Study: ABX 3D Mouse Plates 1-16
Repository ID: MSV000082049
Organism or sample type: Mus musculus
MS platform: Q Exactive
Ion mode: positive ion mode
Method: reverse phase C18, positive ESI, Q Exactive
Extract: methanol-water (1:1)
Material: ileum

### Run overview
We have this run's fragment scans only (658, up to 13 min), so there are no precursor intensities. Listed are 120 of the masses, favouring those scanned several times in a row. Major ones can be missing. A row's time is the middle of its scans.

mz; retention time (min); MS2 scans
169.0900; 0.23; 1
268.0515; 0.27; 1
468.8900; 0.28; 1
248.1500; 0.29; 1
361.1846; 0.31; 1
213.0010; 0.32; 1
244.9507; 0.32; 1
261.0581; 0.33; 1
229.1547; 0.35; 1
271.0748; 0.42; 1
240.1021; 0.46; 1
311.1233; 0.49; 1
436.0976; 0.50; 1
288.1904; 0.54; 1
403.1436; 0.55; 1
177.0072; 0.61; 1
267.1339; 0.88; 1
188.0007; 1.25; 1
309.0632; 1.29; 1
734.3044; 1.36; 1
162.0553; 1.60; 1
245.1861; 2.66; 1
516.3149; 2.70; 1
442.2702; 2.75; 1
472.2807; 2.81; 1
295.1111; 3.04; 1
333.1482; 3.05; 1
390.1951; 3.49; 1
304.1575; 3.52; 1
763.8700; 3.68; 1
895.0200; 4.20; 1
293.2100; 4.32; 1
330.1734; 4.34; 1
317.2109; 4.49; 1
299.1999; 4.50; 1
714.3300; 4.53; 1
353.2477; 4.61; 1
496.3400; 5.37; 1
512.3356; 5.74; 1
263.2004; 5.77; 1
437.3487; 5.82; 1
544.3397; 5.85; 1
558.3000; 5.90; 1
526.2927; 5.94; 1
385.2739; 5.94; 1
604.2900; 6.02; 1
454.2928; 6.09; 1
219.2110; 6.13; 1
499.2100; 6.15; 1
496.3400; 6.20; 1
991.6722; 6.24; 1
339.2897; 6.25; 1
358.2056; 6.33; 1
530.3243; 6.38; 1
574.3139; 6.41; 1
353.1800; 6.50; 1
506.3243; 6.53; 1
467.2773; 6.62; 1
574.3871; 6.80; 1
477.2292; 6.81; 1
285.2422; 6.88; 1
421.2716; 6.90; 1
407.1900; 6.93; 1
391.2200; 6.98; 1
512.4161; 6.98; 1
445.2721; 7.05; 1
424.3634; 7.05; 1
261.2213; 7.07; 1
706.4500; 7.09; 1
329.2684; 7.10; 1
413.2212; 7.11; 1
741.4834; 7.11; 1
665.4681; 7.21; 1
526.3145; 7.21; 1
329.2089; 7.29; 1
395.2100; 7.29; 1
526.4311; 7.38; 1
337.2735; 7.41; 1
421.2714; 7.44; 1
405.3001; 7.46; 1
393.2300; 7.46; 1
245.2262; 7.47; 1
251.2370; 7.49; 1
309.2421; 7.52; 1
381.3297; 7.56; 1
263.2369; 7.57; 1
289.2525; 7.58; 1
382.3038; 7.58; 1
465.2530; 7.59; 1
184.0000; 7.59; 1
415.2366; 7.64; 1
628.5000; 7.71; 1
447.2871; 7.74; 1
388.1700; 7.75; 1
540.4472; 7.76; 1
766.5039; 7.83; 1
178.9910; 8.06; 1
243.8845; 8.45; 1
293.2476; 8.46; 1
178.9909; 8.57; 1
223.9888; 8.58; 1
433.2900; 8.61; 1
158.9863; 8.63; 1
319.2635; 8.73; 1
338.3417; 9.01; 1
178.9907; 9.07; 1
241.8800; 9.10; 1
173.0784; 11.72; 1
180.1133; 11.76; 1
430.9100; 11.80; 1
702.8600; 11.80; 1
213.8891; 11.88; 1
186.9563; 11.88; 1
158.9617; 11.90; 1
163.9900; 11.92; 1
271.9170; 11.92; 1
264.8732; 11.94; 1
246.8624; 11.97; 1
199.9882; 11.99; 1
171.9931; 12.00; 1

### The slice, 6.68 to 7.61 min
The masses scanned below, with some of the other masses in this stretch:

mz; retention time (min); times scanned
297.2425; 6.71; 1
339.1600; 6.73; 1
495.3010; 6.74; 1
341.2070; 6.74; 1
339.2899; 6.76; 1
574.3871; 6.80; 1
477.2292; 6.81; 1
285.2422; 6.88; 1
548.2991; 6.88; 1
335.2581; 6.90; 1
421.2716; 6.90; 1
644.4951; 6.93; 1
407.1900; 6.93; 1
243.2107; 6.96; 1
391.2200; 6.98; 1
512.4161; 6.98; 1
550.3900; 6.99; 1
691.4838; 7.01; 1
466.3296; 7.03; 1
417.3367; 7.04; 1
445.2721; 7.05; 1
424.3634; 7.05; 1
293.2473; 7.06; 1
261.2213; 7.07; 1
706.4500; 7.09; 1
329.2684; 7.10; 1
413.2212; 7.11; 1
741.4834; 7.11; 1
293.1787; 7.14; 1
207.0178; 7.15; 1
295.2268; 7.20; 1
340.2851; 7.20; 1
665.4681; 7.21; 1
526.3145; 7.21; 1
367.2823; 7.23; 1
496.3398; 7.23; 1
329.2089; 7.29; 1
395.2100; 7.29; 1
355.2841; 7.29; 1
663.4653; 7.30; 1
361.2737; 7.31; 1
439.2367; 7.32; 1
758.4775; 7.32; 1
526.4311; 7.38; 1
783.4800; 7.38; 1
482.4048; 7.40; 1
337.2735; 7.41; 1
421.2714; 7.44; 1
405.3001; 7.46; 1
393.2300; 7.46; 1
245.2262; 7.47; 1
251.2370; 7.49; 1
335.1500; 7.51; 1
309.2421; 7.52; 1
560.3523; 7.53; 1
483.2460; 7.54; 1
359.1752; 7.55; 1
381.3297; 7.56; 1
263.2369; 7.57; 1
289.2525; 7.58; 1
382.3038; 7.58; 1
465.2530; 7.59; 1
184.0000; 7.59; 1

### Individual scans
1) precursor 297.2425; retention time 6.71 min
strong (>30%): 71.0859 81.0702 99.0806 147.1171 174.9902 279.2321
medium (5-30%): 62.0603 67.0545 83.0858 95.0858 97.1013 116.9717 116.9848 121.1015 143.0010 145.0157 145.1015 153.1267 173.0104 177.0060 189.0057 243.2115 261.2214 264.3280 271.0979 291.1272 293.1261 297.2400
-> A weak lead: FA 18:2;O, C18H32O3, [M+H]+.
Fragment ions:
67.0545 = C5H7+
71.0859 = C5H11+
81.0702 = C6H9+
83.0858 = C6H11+
95.0858 = C7H11+
97.1013 = C7H13+
99.0806 = C6H11O+
121.1015 = C9H13+
145.1015 = C11H13+
147.1171 = C11H15+
153.1267 = C10H17O+
243.2115 = C18H27+ (3 H2O lost)
261.2214 = C18H29O+ (2 H2O lost)
279.2321 = C18H31O2+ (H2O lost)
297.2400 = C18H33O3+ precursor

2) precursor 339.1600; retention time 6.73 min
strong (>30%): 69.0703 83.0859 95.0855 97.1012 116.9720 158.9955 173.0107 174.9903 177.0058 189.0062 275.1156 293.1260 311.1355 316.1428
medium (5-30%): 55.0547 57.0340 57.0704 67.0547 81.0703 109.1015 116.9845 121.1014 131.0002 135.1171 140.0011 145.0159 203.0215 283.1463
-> Fragments with one fitting formula: 135.1171 C10H15+, 121.1014 C9H13+, 109.1015 C8H13+, 97.1012 C7H13+, 95.0855 C7H11+, 83.0859 C6H11+, 81.0703 C6H9+, 69.0703 C5H9+, 67.0547 C5H7+, 57.0704 C4H9+, 57.0340 C3H5O+, 55.0547 C4H7+. Formula: undetermined. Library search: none.

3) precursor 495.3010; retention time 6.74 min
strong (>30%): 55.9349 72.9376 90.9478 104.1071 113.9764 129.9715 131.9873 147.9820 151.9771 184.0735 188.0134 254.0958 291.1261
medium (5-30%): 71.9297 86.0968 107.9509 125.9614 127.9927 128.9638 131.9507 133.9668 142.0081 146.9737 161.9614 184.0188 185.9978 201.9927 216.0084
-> Fragments with one fitting formula: 104.1071 C5H14NO+, 86.0968 C5H12N+. Formula: undetermined. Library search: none.

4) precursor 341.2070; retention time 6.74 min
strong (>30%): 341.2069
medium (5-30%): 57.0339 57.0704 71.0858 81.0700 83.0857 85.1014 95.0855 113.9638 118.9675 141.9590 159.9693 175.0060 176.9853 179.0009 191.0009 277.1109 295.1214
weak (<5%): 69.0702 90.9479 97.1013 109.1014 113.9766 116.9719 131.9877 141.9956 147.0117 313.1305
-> Elutes with scan 1, and together they fit one molecule, C18H32O3, as [M+H]+ there and [M+2Na-H]+ here. Going by this scan only: Best ion formula, uncertain: C17H29N2O5+.

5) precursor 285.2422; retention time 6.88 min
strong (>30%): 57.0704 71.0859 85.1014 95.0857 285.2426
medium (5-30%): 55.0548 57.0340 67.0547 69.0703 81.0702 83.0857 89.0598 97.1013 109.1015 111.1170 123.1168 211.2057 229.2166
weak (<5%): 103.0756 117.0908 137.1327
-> MG 14:0, C17H34O4, [M+H-H2O]+ (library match). Branching and the place of the chain on the backbone are not determined. (monoacylglycerol).
Fragment ions:
55.0548 = C4H7+
57.0340 = C3H5O+
57.0704 = C4H9+
67.0547 = C5H7+
69.0703 = C5H9+
71.0859 = C5H11+
81.0702 = C6H9+
83.0857 = C6H11+
85.1014 = C6H13+
95.0857 = C7H11+
97.1013 = C7H13+
103.0756 = C5H11O2+
109.1015 = C8H13+
111.1170 = C8H15+
117.0908 = C6H13O2+
123.1168 = C9H15+
137.1327 = C10H17+
211.2057 = C14H27O+ (C3H6O2 lost)
229.2166 = C14H29O2+ (C3H4O lost)
285.2426 = C17H33O3+ precursor

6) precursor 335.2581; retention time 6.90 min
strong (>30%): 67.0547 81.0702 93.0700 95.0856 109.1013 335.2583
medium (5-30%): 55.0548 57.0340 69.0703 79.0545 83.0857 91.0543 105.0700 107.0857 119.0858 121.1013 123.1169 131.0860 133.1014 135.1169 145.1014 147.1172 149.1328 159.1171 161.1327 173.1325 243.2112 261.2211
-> Composition C21H35O3+; not identified further.
Fragment ions:
55.0548 = C4H7+
57.0340 = C3H5O+
67.0547 = C5H7+
69.0703 = C5H9+
79.0545 = C6H7+
81.0702 = C6H9+
83.0857 = C6H11+
91.0543 = C7H7+
93.0700 = C7H9+
95.0856 = C7H11+
105.0700 = C8H9+
107.0857 = C8H11+
109.1013 = C8H13+
119.0858 = C9H11+
121.1013 = C9H13+
123.1169 = C9H15+
131.0860 = C10H11+
133.1014 = C10H13+
135.1169 = C10H15+
145.1014 = C11H13+
147.1172 = C11H15+
149.1328 = C11H17+
159.1171 = C12H15+
161.1327 = C12H17+
173.1325 = C13H17+
243.2112 = C18H27+ (C3H8O3 lost)
261.2211 = C18H29O+ (C3H6O2 lost)
335.2583 = C21H35O3+ precursor

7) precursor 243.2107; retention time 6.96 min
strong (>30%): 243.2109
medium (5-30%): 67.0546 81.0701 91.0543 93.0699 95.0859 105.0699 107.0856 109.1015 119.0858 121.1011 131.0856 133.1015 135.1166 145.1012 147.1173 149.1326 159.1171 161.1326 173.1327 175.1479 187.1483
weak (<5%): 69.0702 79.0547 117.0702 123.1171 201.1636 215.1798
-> Composition C18H27+; not identified further.
Fragment ions:
67.0546 = C5H7+
69.0702 = C5H9+
79.0547 = C6H7+
81.0701 = C6H9+
91.0543 = C7H7+
93.0699 = C7H9+
95.0859 = C7H11+
105.0699 = C8H9+
107.0856 = C8H11+
109.1015 = C8H13+
117.0702 = C9H9+
119.0858 = C9H11+
121.1011 = C9H13+
123.1171 = C9H15+
131.0856 = C10H11+
133.1015 = C10H13+
135.1166 = C10H15+
145.1012 = C11H13+ (C7H14 lost)
147.1173 = C11H15+ (C7H12 lost)
149.1326 = C11H17+ (C7H10 lost)
159.1171 = C12H15+ (C6H12 lost)
161.1326 = C12H17+ (C6H10 lost)
173.1327 = C13H17+ (C5H10 lost)
175.1479 = C13H19+ (C5H8 lost)
187.1483 = C14H19+ (C4H8 lost)
201.1636 = C15H21+ (C3H6 lost)
215.1798 = C16H23+ (C2H4 lost)
243.2109 = C18H27+ precursor

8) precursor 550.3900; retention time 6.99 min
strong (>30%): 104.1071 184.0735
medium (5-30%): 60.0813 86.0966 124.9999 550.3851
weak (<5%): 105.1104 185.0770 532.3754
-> Composition C28H57NO7P+; not identified further. Likely class: Glycerophospholipids.
Fragment ions:
60.0813 = C3H10N+
86.0966 = C5H12N+
104.1071 = C5H14NO+
124.9999 = C2H6O4P+
184.0735 = C5H15NO4P+
550.3851 = C28H57NO7P+ precursor

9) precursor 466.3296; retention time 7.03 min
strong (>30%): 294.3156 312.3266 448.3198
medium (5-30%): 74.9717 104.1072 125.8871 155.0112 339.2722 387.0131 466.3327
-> Ion C23H49NO6P+, likely [M+H]+ of C23H48NO6P; structure open. Likely class: Glycerophospholipids.
Fragment ions:
104.1072 = C5H14NO+
155.0112 = C3H8O5P+
294.3156 = C20H40N+
312.3266 = C20H42NO+
448.3198 = C23H47NO5P+ (H2O lost)
466.3327 = C23H49NO6P+ precursor

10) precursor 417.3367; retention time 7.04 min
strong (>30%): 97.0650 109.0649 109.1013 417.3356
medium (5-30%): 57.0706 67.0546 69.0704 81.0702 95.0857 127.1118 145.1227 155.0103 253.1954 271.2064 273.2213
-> Composition C27H45O3+; not identified further.
Fragment ions:
57.0706 = C4H9+
67.0546 = C5H7+
69.0704 = C5H9+
81.0702 = C6H9+
95.0857 = C7H11+
97.0650 = C6H9O+
109.0649 = C7H9O+
109.1013 = C8H13+
127.1118 = C8H15O+
145.1227 = C8H17O2+
271.2064 = C19H27O+
273.2213 = C19H29O+
417.3356 = C27H45O3+ precursor

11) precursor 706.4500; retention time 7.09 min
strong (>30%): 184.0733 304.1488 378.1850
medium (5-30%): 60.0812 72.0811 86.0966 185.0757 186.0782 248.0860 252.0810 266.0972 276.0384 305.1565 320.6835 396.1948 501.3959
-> Fragments with one fitting formula: 86.0966 C5H12N+, 72.0811 C4H10N+, 60.0812 C3H10N+. Formula: undetermined. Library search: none.

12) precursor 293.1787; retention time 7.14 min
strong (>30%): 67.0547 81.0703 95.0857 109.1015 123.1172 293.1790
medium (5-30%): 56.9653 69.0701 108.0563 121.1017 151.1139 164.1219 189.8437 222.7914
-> Fragments with one fitting formula: 123.1172 C9H15+, 121.1017 C9H13+, 109.1015 C8H13+, 95.0857 C7H11+, 81.0703 C6H9+, 69.0701 C5H9+, 67.0547 C5H7+. Candidate ion formulas, none certain: C15H25N4S+, score 0.21; C14H29O4S+, score 0.09. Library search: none.

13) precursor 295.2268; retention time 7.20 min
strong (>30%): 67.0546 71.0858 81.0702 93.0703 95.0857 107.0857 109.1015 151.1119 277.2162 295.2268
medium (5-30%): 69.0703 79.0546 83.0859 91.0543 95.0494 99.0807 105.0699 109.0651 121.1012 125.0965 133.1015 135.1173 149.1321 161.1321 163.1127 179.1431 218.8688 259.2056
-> Composition C18H31O3+; not identified further.
Fragment ions:
67.0546 = C5H7+
69.0703 = C5H9+
71.0858 = C5H11+
79.0546 = C6H7+
81.0702 = C6H9+
83.0859 = C6H11+
91.0543 = C7H7+
93.0703 = C7H9+
95.0494 = C6H7O+
95.0857 = C7H11+
99.0807 = C6H11O+
105.0699 = C8H9+
107.0857 = C8H11+
109.0651 = C7H9O+
109.1015 = C8H13+
121.1012 = C9H13+
125.0965 = C8H13O+
133.1015 = C10H13+
135.1173 = C10H15+
149.1321 = C11H17+
151.1119 = C10H15O+
161.1321 = C12H17+
163.1127 = C11H15O+
179.1431 = C12H19O+
259.2056 = C18H27O+ (2 H2O lost)
277.2162 = C18H29O2+ (H2O lost)
295.2268 = C18H31O3+ precursor

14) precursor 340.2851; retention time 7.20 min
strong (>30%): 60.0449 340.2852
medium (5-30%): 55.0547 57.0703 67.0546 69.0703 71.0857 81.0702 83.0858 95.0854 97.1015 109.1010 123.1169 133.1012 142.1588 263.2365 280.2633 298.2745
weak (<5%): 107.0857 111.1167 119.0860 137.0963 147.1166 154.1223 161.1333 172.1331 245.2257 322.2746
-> Ion C20H38NO3+, likely [M+H]+ of C20H37NO3; structure open. Likely class: Fatty Acyls.
Fragment ions:
55.0547 = C4H7+
57.0703 = C4H9+
60.0449 = C2H6NO+
67.0546 = C5H7+
69.0703 = C5H9+
71.0857 = C5H11+
81.0702 = C6H9+
83.0858 = C6H11+
95.0854 = C7H11+
97.1015 = C7H13+
107.0857 = C8H11+
109.1010 = C8H13+
111.1167 = C8H15+
119.0860 = C9H11+
123.1169 = C9H15+
133.1012 = C10H13+
137.0963 = C9H13O+
142.1588 = C9H20N+
147.1166 = C11H15+
154.1223 = C9H16NO+
161.1333 = C12H17+
172.1331 = C9H18NO2+
245.2257 = C18H29+
263.2365 = C18H31O+ (C2H7NO2 lost)
280.2633 = C18H34NO+ (C2H4O2 lost)
298.2745 = C18H36NO2+ (C2H2O lost)
322.2746 = C20H36NO2+ (H2O lost)
340.2852 = C20H38NO3+ precursor

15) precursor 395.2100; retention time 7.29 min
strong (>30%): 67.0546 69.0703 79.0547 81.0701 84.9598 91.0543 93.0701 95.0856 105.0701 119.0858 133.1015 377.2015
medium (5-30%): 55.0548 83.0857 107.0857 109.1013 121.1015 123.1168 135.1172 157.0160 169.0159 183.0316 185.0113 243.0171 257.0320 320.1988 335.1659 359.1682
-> Fragments with one fitting formula: 135.1172 C10H15+, 133.1015 C10H13+, 123.1168 C9H15+, 121.1015 C9H13+, 119.0858 C9H11+, 109.1013 C8H13+, 107.0857 C8H11+, 105.0701 C8H9+, 95.0856 C7H11+, 93.0701 C7H9+, 91.0543 C7H7+, 83.0857 C6H11+, 81.0701 C6H9+, 79.0547 C6H7+, 69.0703 C5H9+, 67.0546 C5H7+, 55.0548 C4H7+. Candidate ion formulas, none certain: C19H31N4O3S+, score 0.11. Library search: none.

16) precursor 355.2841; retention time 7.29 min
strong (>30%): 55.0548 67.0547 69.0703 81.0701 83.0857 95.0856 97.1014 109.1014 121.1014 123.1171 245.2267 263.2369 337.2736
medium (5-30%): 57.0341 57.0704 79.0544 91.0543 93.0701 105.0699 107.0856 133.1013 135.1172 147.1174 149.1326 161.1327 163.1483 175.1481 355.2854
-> Ion C21H39O4+, likely [M+H]+ of C21H38O4; structure open. Likely class: Fatty Acyls.
Fragment ions:
55.0548 = C4H7+
57.0341 = C3H5O+
57.0704 = C4H9+
67.0547 = C5H7+
69.0703 = C5H9+
79.0544 = C6H7+
81.0701 = C6H9+
83.0857 = C6H11+
91.0543 = C7H7+
93.0701 = C7H9+
95.0856 = C7H11+
97.1014 = C7H13+
105.0699 = C8H9+
107.0856 = C8H11+
109.1014 = C8H13+
121.1014 = C9H13+
123.1171 = C9H15+
133.1013 = C10H13+
135.1172 = C10H15+
147.1174 = C11H15+
149.1326 = C11H17+
161.1327 = C12H17+
163.1483 = C12H19+
175.1481 = C13H19+
245.2267 = C18H29+
263.2369 = C18H31O+ (C3H8O3 lost)
337.2736 = C21H37O3+ (H2O lost)
355.2854 = C21H39O4+ precursor

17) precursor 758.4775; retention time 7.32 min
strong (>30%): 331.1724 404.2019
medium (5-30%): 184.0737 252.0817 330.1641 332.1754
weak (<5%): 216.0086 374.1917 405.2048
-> Best ion formula, uncertain: C32H72NO18+. Another ion of the same compound would help confirm this.

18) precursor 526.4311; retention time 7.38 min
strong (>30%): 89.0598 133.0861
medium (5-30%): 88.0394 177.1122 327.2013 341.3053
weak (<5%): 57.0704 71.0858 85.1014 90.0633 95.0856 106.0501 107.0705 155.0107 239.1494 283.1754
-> Ion C27H60NO8+, likely [M+NH4]+ of C27H56O8; structure open. Likely class: Organooxygen compounds.
Fragment ions:
327.2013 = C14H31O8+
Ranked candidates for C27H56O8 [M+NH4]+:
CCCCCCCCCCCCCOCCOCCOCCOCCOCCOCCOCCO (19%)
CCCCCCCCCCCC(C)OCCOCCOCCOCCOCCOCCOCCO (in silico) (10%)
none of these (71%)

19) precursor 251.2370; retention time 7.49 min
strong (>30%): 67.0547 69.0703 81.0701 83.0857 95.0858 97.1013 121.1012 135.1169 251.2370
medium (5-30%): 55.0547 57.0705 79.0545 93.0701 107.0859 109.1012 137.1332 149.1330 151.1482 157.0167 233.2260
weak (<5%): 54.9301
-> Composition C17H31O+; not identified further.
Fragment ions:
55.0547 = C4H7+
57.0705 = C4H9+
67.0547 = C5H7+
69.0703 = C5H9+
79.0545 = C6H7+
81.0701 = C6H9+
83.0857 = C6H11+
93.0701 = C7H9+
95.0858 = C7H11+
97.1013 = C7H13+
107.0859 = C8H11+
109.1012 = C8H13+
121.1012 = C9H13+
135.1169 = C10H15+
137.1332 = C10H17+
149.1330 = C11H17+
151.1482 = C11H19+
233.2260 = C17H29+ (H2O lost)
251.2370 = C17H31O+ precursor

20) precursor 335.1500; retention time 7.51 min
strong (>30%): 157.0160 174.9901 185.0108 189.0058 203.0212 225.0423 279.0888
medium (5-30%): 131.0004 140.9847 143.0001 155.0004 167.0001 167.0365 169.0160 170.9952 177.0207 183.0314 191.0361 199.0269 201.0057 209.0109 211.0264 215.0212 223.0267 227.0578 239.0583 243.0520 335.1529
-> Likely nickel adduct ion: NiC16H27N3O+.

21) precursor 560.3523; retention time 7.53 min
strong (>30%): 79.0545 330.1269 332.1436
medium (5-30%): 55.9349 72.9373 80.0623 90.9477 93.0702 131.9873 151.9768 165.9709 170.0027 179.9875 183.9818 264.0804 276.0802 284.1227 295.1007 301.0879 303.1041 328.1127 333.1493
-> Fragments with one fitting formula: 93.0702 C7H9+, 79.0545 C6H7+. Formula: undetermined. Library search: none.

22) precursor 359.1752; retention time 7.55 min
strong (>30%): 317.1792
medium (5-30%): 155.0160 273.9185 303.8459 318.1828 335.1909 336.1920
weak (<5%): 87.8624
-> Candidate ion formulas, none certain: C23H23N2O2+, score 0.12. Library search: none.

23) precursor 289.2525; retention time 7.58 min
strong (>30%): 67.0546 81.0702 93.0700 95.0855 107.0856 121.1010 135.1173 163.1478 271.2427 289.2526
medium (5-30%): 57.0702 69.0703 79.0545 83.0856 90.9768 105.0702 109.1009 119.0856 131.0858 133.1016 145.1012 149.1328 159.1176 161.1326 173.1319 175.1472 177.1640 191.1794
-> Composition C20H33O+; not identified further. Likely class: Fatty Acyls.
Fragment ions:
57.0702 = C4H9+
67.0546 = C5H7+
69.0703 = C5H9+
79.0545 = C6H7+
81.0702 = C6H9+
83.0856 = C6H11+
93.0700 = C7H9+
95.0855 = C7H11+
105.0702 = C8H9+
107.0856 = C8H11+
109.1009 = C8H13+
119.0856 = C9H11+
121.1010 = C9H13+
131.0858 = C10H11+
133.1016 = C10H13+
135.1173 = C10H15+
145.1012 = C11H13+
149.1328 = C11H17+
159.1176 = C12H15+
161.1326 = C12H17+
163.1478 = C12H19+
173.1319 = C13H17+
177.1640 = C13H21+
191.1794 = C14H23+ (C6H10O lost)
271.2427 = C20H31+ (H2O lost)
289.2526 = C20H33O+ precursor

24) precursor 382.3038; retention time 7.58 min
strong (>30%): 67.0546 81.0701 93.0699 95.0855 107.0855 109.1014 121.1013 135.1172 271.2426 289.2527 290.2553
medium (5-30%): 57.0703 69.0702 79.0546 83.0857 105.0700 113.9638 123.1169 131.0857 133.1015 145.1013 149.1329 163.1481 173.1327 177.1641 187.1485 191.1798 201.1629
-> Best ion formula, uncertain: C23H41O4+. The selected precursor is its M+1 isotope peak.

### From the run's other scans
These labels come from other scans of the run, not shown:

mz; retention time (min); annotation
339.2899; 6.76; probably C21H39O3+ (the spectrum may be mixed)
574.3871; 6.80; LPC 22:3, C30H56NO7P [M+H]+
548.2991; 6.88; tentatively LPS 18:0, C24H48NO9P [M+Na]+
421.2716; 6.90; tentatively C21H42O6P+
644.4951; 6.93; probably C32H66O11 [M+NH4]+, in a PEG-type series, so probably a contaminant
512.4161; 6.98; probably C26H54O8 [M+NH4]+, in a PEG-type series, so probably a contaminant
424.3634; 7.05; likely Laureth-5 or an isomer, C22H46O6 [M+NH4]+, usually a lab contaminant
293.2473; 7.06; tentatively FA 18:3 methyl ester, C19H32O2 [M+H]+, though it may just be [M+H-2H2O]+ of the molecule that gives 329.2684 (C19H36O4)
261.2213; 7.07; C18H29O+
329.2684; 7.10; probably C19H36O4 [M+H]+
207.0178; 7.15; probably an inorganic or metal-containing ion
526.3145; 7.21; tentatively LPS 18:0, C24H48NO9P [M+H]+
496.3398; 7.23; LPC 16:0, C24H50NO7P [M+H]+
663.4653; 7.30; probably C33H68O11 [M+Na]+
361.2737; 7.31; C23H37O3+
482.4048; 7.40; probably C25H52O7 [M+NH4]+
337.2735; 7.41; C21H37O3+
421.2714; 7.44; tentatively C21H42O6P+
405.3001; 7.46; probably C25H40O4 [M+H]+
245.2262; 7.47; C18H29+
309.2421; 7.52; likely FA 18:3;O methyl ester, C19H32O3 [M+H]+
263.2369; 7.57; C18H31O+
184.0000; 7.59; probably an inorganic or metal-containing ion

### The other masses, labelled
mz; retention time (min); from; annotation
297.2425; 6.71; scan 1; tentatively FA 18:2;O, C18H32O3 [M+H]+
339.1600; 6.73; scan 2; unassigned
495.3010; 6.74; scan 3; unassigned
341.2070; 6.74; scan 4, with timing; tentatively C17H29N2O5+, though it may just be [M+2Na-H]+ of the molecule that gives 297.2425 (tentatively FA 18:2;O)
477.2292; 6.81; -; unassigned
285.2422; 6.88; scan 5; putatively MG 14:0, C17H34O4 [M+H-H2O]+
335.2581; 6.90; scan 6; C21H35O3+
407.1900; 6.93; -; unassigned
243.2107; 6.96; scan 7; C18H27+
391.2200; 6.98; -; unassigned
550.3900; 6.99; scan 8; C28H57NO7P+
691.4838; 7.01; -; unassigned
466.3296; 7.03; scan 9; probably C23H48NO6P [M+H]+
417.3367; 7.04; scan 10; C27H45O3+
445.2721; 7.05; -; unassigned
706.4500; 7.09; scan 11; unassigned
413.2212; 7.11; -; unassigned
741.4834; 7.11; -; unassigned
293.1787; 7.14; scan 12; unassigned
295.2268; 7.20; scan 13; C18H31O3+
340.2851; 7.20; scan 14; probably C20H37NO3 [M+H]+
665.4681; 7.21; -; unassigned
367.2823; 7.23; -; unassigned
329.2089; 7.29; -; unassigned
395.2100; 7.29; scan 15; unassigned
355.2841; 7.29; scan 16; probably C21H38O4 [M+H]+
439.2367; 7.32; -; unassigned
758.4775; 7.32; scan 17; tentatively C32H72NO18+
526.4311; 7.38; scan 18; probably C27H56O8 [M+NH4]+
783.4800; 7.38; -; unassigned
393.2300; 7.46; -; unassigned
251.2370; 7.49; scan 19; C17H31O+
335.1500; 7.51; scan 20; probably a nickel adduct ion
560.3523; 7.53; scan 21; unassigned
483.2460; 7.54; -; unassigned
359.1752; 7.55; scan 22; unassigned
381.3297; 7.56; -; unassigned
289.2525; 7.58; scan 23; C20H33O+
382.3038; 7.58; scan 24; perhaps an isotope peak of C23H41O4+
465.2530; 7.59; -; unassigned